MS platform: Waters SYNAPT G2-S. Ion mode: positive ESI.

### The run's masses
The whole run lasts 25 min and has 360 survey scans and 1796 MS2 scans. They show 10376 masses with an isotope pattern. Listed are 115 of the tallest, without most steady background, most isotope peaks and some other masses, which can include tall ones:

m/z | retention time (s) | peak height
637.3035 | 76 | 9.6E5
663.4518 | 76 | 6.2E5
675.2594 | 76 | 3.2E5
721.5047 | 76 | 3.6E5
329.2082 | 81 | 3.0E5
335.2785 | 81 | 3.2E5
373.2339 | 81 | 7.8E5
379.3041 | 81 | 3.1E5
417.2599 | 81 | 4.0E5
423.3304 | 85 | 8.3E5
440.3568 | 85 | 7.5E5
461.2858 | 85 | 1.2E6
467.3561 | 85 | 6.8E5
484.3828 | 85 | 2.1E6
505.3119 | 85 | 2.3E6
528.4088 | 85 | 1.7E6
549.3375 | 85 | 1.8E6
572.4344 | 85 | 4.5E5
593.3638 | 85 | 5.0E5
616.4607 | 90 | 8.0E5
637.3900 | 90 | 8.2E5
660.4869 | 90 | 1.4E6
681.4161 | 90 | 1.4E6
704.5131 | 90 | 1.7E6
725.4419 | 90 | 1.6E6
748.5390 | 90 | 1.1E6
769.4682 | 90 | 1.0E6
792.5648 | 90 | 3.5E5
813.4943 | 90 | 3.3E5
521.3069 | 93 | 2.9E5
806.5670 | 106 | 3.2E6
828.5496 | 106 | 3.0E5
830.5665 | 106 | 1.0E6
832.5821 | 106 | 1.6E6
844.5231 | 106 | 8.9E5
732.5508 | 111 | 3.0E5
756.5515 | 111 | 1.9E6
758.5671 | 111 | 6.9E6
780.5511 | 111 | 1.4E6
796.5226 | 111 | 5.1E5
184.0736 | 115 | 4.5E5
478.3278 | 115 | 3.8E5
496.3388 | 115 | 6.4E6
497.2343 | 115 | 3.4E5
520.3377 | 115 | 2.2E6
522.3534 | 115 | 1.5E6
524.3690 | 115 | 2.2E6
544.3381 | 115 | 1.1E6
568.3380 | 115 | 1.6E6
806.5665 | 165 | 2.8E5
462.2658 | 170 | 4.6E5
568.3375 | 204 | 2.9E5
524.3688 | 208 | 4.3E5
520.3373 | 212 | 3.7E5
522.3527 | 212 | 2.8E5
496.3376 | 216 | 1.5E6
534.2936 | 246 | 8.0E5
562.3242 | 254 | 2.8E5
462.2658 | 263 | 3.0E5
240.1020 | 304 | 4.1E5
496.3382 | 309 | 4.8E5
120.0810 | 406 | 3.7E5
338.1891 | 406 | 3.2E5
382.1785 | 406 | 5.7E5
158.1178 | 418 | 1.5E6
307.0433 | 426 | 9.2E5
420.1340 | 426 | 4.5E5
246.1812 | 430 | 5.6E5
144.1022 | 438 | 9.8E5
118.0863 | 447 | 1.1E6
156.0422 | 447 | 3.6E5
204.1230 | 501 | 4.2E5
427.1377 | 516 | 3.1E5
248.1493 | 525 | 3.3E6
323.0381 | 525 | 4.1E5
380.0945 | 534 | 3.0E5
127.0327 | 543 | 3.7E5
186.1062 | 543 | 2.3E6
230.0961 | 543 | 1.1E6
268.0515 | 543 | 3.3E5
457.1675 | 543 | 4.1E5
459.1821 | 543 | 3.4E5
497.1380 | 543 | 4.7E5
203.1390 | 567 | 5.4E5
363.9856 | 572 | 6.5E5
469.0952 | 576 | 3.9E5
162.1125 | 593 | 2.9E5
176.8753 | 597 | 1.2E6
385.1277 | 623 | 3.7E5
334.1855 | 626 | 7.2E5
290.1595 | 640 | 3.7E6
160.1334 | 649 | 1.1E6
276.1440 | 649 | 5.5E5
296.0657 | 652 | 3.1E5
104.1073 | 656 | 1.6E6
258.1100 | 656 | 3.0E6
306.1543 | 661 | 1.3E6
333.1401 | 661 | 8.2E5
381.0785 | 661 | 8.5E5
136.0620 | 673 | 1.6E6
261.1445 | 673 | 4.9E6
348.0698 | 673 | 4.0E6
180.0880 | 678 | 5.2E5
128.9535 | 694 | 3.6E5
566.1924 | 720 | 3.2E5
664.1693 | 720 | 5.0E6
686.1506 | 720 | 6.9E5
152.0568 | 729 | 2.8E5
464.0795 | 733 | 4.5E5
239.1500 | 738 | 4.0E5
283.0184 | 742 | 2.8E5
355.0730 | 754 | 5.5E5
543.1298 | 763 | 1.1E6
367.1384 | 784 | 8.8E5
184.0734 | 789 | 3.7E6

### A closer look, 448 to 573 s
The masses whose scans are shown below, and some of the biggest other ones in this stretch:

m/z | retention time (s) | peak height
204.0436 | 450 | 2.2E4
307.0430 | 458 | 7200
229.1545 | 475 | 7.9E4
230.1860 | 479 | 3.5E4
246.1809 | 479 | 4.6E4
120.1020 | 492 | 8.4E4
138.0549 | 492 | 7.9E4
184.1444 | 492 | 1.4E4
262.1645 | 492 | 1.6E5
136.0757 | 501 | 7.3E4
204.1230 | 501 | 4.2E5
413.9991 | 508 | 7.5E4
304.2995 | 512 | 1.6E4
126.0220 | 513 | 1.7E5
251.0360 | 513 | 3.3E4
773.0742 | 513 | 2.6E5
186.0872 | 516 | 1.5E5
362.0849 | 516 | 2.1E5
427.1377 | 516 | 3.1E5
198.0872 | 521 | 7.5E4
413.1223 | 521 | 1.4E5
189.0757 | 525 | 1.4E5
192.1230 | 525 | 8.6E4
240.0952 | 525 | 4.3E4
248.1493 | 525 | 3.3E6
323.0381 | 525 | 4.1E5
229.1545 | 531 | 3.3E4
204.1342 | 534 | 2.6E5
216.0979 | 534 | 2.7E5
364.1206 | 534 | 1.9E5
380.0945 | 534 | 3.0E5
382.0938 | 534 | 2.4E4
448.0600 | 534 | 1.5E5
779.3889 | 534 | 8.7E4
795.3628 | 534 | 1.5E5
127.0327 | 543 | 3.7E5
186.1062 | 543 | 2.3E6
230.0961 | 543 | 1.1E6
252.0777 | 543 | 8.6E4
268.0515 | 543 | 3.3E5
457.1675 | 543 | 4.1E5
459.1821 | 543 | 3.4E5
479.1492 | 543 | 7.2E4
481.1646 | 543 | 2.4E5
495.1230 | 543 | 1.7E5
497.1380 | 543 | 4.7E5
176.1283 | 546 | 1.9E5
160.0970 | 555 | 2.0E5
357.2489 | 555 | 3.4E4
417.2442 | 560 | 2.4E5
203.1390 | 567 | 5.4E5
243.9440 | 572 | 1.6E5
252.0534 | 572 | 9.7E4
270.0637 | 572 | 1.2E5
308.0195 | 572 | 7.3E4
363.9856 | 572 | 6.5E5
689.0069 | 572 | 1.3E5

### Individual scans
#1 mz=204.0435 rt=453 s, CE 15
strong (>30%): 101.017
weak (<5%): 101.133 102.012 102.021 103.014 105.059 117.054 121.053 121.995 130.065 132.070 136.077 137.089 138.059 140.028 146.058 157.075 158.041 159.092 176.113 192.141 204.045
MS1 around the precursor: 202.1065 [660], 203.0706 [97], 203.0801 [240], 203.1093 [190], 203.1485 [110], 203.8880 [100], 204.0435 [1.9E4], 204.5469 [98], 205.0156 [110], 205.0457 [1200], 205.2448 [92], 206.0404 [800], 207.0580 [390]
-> Candidate ion formulas, none certain: C6H10N3O3S+ 0.76. The first would be C6H9N3O3S as [M+H]+.

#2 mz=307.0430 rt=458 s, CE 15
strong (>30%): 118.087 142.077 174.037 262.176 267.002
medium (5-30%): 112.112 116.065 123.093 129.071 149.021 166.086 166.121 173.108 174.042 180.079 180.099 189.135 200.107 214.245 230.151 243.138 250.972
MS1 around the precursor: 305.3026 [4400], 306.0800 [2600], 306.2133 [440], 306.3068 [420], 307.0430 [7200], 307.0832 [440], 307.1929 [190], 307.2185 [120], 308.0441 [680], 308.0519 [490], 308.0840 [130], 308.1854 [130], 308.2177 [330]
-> No confident match or formula.

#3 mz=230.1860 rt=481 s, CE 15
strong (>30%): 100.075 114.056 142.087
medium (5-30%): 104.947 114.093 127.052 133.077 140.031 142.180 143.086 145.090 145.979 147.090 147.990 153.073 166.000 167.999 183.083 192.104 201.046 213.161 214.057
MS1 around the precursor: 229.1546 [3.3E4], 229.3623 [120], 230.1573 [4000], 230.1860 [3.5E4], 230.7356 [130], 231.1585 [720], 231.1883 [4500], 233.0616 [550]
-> Best ion formula, uncertain: C11H24N3O2+. Estimated probability 0.57.
Peaks:
100.075 = C5H10NO+
114.056 = C5H8NO2+
142.087 = C7H12NO2+

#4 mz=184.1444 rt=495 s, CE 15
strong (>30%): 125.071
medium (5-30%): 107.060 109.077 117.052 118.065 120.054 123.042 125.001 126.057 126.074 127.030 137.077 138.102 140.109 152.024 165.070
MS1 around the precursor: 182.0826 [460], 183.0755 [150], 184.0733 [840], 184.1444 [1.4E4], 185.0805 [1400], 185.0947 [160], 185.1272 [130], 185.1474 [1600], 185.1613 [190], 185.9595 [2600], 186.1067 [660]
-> Neutral losses: C3H9N to 125.071. Small ions: 138.102 C7H12N3+, 109.077 C6H9N2+. Candidate ion formulas, none certain: C9H18N3O+ 0.12.

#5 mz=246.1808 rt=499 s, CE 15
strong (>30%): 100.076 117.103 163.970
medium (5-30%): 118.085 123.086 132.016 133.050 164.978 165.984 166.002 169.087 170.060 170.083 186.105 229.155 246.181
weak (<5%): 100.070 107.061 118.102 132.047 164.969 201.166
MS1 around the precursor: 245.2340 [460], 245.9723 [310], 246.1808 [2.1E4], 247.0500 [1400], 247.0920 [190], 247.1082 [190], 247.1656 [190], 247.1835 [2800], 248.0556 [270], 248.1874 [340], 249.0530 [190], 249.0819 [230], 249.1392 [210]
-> Neutral losses: NH3 to 229.155. Small ions: 117.103 C5H13N2O+, 100.076 C5H10NO+.

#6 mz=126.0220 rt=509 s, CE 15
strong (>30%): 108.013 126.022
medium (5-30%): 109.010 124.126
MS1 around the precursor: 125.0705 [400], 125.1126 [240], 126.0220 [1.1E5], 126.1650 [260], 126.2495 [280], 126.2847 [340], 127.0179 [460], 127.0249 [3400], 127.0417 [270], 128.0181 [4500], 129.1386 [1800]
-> Best ion formula, uncertain: C2H8NO3S+. This scan alone may not settle the call.

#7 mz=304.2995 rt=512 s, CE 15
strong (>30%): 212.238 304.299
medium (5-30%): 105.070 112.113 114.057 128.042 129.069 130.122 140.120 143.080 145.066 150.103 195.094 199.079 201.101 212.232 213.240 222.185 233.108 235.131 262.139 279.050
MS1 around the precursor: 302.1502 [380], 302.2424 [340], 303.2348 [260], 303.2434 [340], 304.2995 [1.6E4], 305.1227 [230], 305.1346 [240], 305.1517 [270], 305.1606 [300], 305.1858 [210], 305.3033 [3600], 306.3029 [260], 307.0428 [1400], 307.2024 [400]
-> Best ion formula, uncertain: C21H38N+. Estimated probability 0.73.
Ranked candidates for C21H38N [M]+:
Benzododecinium, CCCCCCCCCCCC[N+](C)(C)Cc1ccccc1: 10%
something else: 90%
Peaks:
105.070 = C8H9+
112.113 = C7H14N+
212.238 = C14H30N+
304.299 = C21H38N+ precursor

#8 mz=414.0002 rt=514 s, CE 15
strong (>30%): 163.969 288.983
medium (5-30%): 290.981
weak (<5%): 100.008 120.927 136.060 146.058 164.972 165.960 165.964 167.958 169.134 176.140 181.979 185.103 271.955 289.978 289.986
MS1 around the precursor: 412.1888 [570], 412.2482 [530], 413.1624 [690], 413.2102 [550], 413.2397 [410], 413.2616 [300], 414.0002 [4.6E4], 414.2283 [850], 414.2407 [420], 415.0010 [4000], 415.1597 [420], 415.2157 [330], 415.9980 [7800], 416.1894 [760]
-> Reads as inorganic or metal-containing ion. Estimated probability 0.80.

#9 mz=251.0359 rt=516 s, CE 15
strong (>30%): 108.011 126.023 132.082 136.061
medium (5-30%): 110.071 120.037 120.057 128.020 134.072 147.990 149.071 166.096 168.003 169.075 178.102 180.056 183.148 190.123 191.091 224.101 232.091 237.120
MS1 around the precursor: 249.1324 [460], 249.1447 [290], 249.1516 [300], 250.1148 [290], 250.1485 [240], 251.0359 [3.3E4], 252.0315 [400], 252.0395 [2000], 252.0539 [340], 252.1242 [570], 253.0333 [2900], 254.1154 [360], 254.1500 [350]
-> Best ion formula, uncertain: C4H15N2O6S2+. Another ion of the same compound would help confirm this. Much of the strong signal is not assigned to this ion.

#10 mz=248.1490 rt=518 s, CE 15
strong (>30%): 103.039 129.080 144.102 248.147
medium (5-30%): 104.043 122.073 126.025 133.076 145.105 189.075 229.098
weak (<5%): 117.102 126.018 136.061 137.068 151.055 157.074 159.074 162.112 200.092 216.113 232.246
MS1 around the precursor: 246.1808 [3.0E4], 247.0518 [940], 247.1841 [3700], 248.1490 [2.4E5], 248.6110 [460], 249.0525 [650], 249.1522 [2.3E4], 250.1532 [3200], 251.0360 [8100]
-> Small ions: 133.076 C8H9N2+, 103.039 C4H7O3+.

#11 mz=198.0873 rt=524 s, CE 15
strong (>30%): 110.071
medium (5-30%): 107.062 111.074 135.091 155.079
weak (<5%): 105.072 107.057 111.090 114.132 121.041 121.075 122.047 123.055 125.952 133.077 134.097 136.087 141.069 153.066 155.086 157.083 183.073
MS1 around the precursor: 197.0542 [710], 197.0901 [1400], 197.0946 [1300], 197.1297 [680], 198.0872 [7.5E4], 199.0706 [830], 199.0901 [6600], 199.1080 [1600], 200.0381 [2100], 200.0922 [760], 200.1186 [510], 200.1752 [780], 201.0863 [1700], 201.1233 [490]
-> [M+H]+ of C8H11N3O3, probably N-Acetylhistidine, CC(=O)NC(Cc1cnc[nH]1)C(=O)O. Estimated probability 0.81. Class: Carboxylic acids and derivatives.
Ranked candidates for C8H11N3O3 [M+H]+:
N-Acetylhistidine, CC(=O)NC(Cc1cnc[nH]1)C(=O)O: 81%
something else: 19%
Peaks:
110.071 = C5H8N3+ histidine immonium
121.041 = C6H5N2O+

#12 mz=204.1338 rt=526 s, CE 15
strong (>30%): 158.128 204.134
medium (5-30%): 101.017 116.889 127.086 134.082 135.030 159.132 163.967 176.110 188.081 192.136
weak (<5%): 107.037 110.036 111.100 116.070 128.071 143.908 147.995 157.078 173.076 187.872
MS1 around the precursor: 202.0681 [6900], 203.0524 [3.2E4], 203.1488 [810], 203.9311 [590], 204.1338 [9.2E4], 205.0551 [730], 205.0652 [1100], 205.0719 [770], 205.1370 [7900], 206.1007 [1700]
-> C8H18N3O3+; most likely C8H17N3O3 as [M+H]+. No structure assigned. This scan alone may not settle the call. Estimated probability 0.77.
Ranked candidates for C8H17N3O3 [M+H]+:
CN=C(NC)NCCCC(O)C(=O)O (in silico): 13%
something else: 87%
Peaks:
127.086 = C6H11N2O+
134.082 = C5H12NO3+
158.128 = C7H16N3O+
204.134 = C8H18N3O3+ precursor

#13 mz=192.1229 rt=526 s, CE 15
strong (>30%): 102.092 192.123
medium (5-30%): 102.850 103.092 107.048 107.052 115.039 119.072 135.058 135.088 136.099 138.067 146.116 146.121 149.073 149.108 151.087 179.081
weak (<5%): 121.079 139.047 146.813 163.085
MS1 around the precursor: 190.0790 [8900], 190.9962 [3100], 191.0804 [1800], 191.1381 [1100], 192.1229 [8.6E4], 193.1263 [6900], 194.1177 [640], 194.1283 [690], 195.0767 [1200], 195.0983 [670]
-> Best ion formula, uncertain: C8H18NO4+. Estimated probability 0.70.
Peaks:
102.092 = C5H12NO+
107.048 = C7H7O+
115.039 = C5H7O3+
119.072 = C8H9N+•
138.067 = C8H10O2+•
192.123 = C8H18NO4+ precursor

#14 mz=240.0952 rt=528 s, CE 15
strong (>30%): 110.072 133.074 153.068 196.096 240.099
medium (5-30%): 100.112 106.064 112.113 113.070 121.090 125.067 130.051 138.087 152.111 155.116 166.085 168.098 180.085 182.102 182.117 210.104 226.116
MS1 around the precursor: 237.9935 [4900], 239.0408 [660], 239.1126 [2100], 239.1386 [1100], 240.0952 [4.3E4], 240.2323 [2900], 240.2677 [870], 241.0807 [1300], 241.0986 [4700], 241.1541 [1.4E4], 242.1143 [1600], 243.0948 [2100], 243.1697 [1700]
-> No confident match or formula.

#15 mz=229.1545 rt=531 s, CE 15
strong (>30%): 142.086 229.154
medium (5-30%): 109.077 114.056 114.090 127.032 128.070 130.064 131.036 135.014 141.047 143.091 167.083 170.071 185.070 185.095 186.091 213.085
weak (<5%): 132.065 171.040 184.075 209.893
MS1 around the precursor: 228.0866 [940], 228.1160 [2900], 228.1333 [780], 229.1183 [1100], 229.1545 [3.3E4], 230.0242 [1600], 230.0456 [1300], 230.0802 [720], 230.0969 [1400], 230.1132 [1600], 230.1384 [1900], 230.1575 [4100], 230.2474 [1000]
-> Best ion formula, uncertain: C11H21N2O3+. This spectrum alone may not be enough to confirm it. Estimated probability 0.54.
Ranked candidates for C11H20N2O3 [M+H]+:
Tmap, CC(C(=O)N1CCCC1C(=O)[O-])[N+](C)(C)C: 31%
something else: 69%
Peaks:
114.056 = C5H8NO2+
128.070 = C6H10NO2+
130.064 = C9H8N+
132.065 = C5H10NO3+
142.086 = C7H12NO2+
229.154 = C11H21N2O3+ precursor

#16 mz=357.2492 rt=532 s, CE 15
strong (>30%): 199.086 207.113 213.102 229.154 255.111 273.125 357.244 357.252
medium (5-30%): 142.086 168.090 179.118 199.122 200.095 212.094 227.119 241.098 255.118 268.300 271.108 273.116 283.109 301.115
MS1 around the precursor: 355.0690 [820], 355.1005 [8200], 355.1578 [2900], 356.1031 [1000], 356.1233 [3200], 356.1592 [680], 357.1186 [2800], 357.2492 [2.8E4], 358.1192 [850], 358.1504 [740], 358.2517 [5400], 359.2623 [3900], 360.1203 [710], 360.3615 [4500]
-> Unassigned.

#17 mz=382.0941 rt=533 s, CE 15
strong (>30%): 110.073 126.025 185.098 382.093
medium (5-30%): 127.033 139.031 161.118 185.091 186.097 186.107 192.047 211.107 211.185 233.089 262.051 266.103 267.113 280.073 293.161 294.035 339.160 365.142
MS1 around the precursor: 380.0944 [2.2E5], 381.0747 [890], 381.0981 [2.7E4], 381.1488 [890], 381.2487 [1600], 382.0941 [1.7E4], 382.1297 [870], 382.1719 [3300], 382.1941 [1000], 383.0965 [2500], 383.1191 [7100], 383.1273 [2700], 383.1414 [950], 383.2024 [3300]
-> Small ions: 161.118 C8H17O3+.

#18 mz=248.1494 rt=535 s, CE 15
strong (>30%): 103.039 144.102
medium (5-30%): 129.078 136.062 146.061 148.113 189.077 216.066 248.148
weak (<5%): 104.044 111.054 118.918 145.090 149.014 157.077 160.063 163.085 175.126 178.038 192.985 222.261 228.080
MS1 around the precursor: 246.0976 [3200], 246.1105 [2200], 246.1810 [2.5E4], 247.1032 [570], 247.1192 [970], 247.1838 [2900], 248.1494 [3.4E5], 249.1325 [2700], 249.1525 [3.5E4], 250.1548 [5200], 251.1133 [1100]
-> Small ions: 144.102 C7H14NO2+, 103.039 C4H7O3+. Candidate ion formulas, none certain: C11H22NO5+ 0.25.

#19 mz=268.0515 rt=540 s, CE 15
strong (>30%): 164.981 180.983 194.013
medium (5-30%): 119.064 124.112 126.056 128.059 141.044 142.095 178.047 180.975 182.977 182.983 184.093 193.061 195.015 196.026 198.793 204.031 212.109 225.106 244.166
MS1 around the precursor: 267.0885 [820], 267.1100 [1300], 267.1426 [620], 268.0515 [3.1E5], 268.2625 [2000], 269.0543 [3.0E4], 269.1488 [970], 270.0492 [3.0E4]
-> Best ion formula, uncertain: C9H15KN3O2S+. Another ion of the same compound would help confirm this. Much of the strong signal is not assigned to this ion.

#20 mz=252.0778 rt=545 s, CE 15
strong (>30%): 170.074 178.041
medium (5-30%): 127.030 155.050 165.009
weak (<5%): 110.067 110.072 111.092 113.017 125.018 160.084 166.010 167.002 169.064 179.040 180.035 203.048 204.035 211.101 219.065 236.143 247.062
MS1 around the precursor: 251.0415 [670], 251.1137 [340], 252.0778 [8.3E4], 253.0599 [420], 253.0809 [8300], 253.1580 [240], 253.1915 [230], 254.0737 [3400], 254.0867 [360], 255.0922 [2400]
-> Appears at about the same time as scan 19, and together they fit one molecule, C9H15N3O2S, as [M+K]+ there and [M+Na]+ here. [M+Na]+ of C9H15N3O2S; best candidate, uncertain: Ergothioneine, C[N+](C)(C)C(Cc1cnc([S-])[nH]1)C(=O)O. Another ion of the same compound would help confirm this. Estimated probability 0.68.
Peaks:
125.018 = C5H5N2S+
127.030 = C3H8N2NaS+
155.050 = C6H12NaOS+
165.009 = C5H6N2NaOS+
178.041 = C6H9N3NaS+

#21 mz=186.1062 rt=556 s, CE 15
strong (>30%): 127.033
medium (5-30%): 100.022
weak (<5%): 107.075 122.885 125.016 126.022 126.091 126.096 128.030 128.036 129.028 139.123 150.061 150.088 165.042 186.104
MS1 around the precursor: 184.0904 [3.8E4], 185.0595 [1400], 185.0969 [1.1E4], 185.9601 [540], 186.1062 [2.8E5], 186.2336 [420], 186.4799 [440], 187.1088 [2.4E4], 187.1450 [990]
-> Neutral losses: C3H9N to 127.033. Candidate ion formulas, none certain: C8H16N3S+ 0.09.

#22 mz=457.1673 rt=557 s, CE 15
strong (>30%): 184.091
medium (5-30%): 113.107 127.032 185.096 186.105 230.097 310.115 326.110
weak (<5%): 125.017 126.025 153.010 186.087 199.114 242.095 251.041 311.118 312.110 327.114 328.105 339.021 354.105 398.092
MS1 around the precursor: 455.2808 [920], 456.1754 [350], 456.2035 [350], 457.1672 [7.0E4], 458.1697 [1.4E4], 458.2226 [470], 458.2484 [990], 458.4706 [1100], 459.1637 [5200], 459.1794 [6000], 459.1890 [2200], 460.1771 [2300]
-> Small ions: 113.107 C6H13N2+. Candidate ion formulas, none certain: C18H29N6O4S2+ 0.12.

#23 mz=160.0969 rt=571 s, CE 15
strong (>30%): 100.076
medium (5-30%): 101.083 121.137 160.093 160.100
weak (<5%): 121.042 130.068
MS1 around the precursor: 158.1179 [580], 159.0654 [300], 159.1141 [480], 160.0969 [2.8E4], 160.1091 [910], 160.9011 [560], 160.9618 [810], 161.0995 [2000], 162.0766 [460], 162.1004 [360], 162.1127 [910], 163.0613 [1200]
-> Best ion formula, uncertain: C7H14NO3+. Estimated probability 0.54.
Ranked candidates for C7H13NO3 [M+H]+:
C2:0 N-Acyl 5-aminovaleric acid, CC(=O)NCCCCC(=O)O: 36%
something else: 64%
Peaks:
100.076 = C5H10NO+

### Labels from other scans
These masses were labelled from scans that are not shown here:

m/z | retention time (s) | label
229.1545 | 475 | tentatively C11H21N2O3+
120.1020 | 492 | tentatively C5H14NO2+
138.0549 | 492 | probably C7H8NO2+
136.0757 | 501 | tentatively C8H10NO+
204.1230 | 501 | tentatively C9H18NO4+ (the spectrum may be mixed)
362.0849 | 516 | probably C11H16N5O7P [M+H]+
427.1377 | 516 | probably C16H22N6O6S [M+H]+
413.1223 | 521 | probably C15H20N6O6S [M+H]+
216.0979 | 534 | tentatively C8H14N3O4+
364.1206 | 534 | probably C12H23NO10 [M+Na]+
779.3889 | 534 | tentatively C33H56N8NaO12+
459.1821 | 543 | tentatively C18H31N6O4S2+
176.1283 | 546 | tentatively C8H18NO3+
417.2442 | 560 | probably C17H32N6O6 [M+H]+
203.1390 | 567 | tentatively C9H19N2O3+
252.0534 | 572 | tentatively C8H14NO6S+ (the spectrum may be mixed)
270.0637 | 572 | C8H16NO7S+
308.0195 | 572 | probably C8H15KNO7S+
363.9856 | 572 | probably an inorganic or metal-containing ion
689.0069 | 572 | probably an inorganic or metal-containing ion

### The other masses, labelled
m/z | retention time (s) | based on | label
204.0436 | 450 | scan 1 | unknown
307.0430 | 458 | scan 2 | unknown
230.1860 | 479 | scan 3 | tentatively C11H24N3O2+
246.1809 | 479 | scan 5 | unknown
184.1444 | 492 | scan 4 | unknown
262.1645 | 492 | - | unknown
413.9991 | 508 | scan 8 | probably an inorganic or metal-containing ion
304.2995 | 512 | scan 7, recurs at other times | tentatively C21H38N+ (perhaps background, or a peak's tail)
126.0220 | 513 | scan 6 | tentatively C2H8NO3S+
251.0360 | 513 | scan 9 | tentatively C4H15N2O6S2+ (the spectrum may be mixed)
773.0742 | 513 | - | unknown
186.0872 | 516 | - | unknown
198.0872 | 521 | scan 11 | likely N-Acetylhistidine, C8H11N3O3 [M+H]+
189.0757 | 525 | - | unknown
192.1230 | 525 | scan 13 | tentatively C8H18NO4+
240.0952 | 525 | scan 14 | unknown
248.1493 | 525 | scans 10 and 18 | unknown
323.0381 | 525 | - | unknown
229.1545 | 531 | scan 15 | tentatively C11H21N2O3+
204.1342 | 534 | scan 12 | probably C8H17N3O3 [M+H]+
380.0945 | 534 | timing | probably [M+K]+ of the molecule that gives 364.1206 (C12H23NO10)
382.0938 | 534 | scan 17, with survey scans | probably an isotope peak of 380.0945
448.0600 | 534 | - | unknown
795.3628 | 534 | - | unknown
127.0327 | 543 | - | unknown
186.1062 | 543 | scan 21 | unknown
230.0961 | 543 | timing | probably [M+H]+ of the molecule that gives 252.0777 (tentatively Ergothioneine)
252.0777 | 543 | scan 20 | tentatively Ergothioneine, C9H15N3O2S [M+Na]+
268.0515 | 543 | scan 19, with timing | probably [M+K]+ of the molecule that gives 252.0777 (tentatively Ergothioneine)
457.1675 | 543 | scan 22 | unknown
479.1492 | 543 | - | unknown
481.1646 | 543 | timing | probably [2M+Na]+ of the molecule that gives 252.0777 (tentatively Ergothioneine)
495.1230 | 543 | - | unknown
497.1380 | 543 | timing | probably [M+K]+ of the molecule that gives 459.1821 (tentatively C18H30N6O4S2)
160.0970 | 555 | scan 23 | tentatively C7H14NO3+
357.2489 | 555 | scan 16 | unknown
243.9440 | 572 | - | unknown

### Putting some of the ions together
- At 534 s, 2 masses probably come from one molecule, C12H23NO10: 364.1206 [M+Na]+ and 380.0945 [M+K]+.
- At 543 s, 4 masses probably come from one molecule, tentatively Ergothioneine (C9H15N3O2S): 252.0777 [M+Na]+, 230.0961 [M+H]+, 268.0515 [M+K]+ and 481.1646 [2M+Na]+.
- At 543 s, 2 masses probably come from one molecule, C18H30N6O4S2: 459.1821 [M+H]+ and 497.1380 [M+K]+.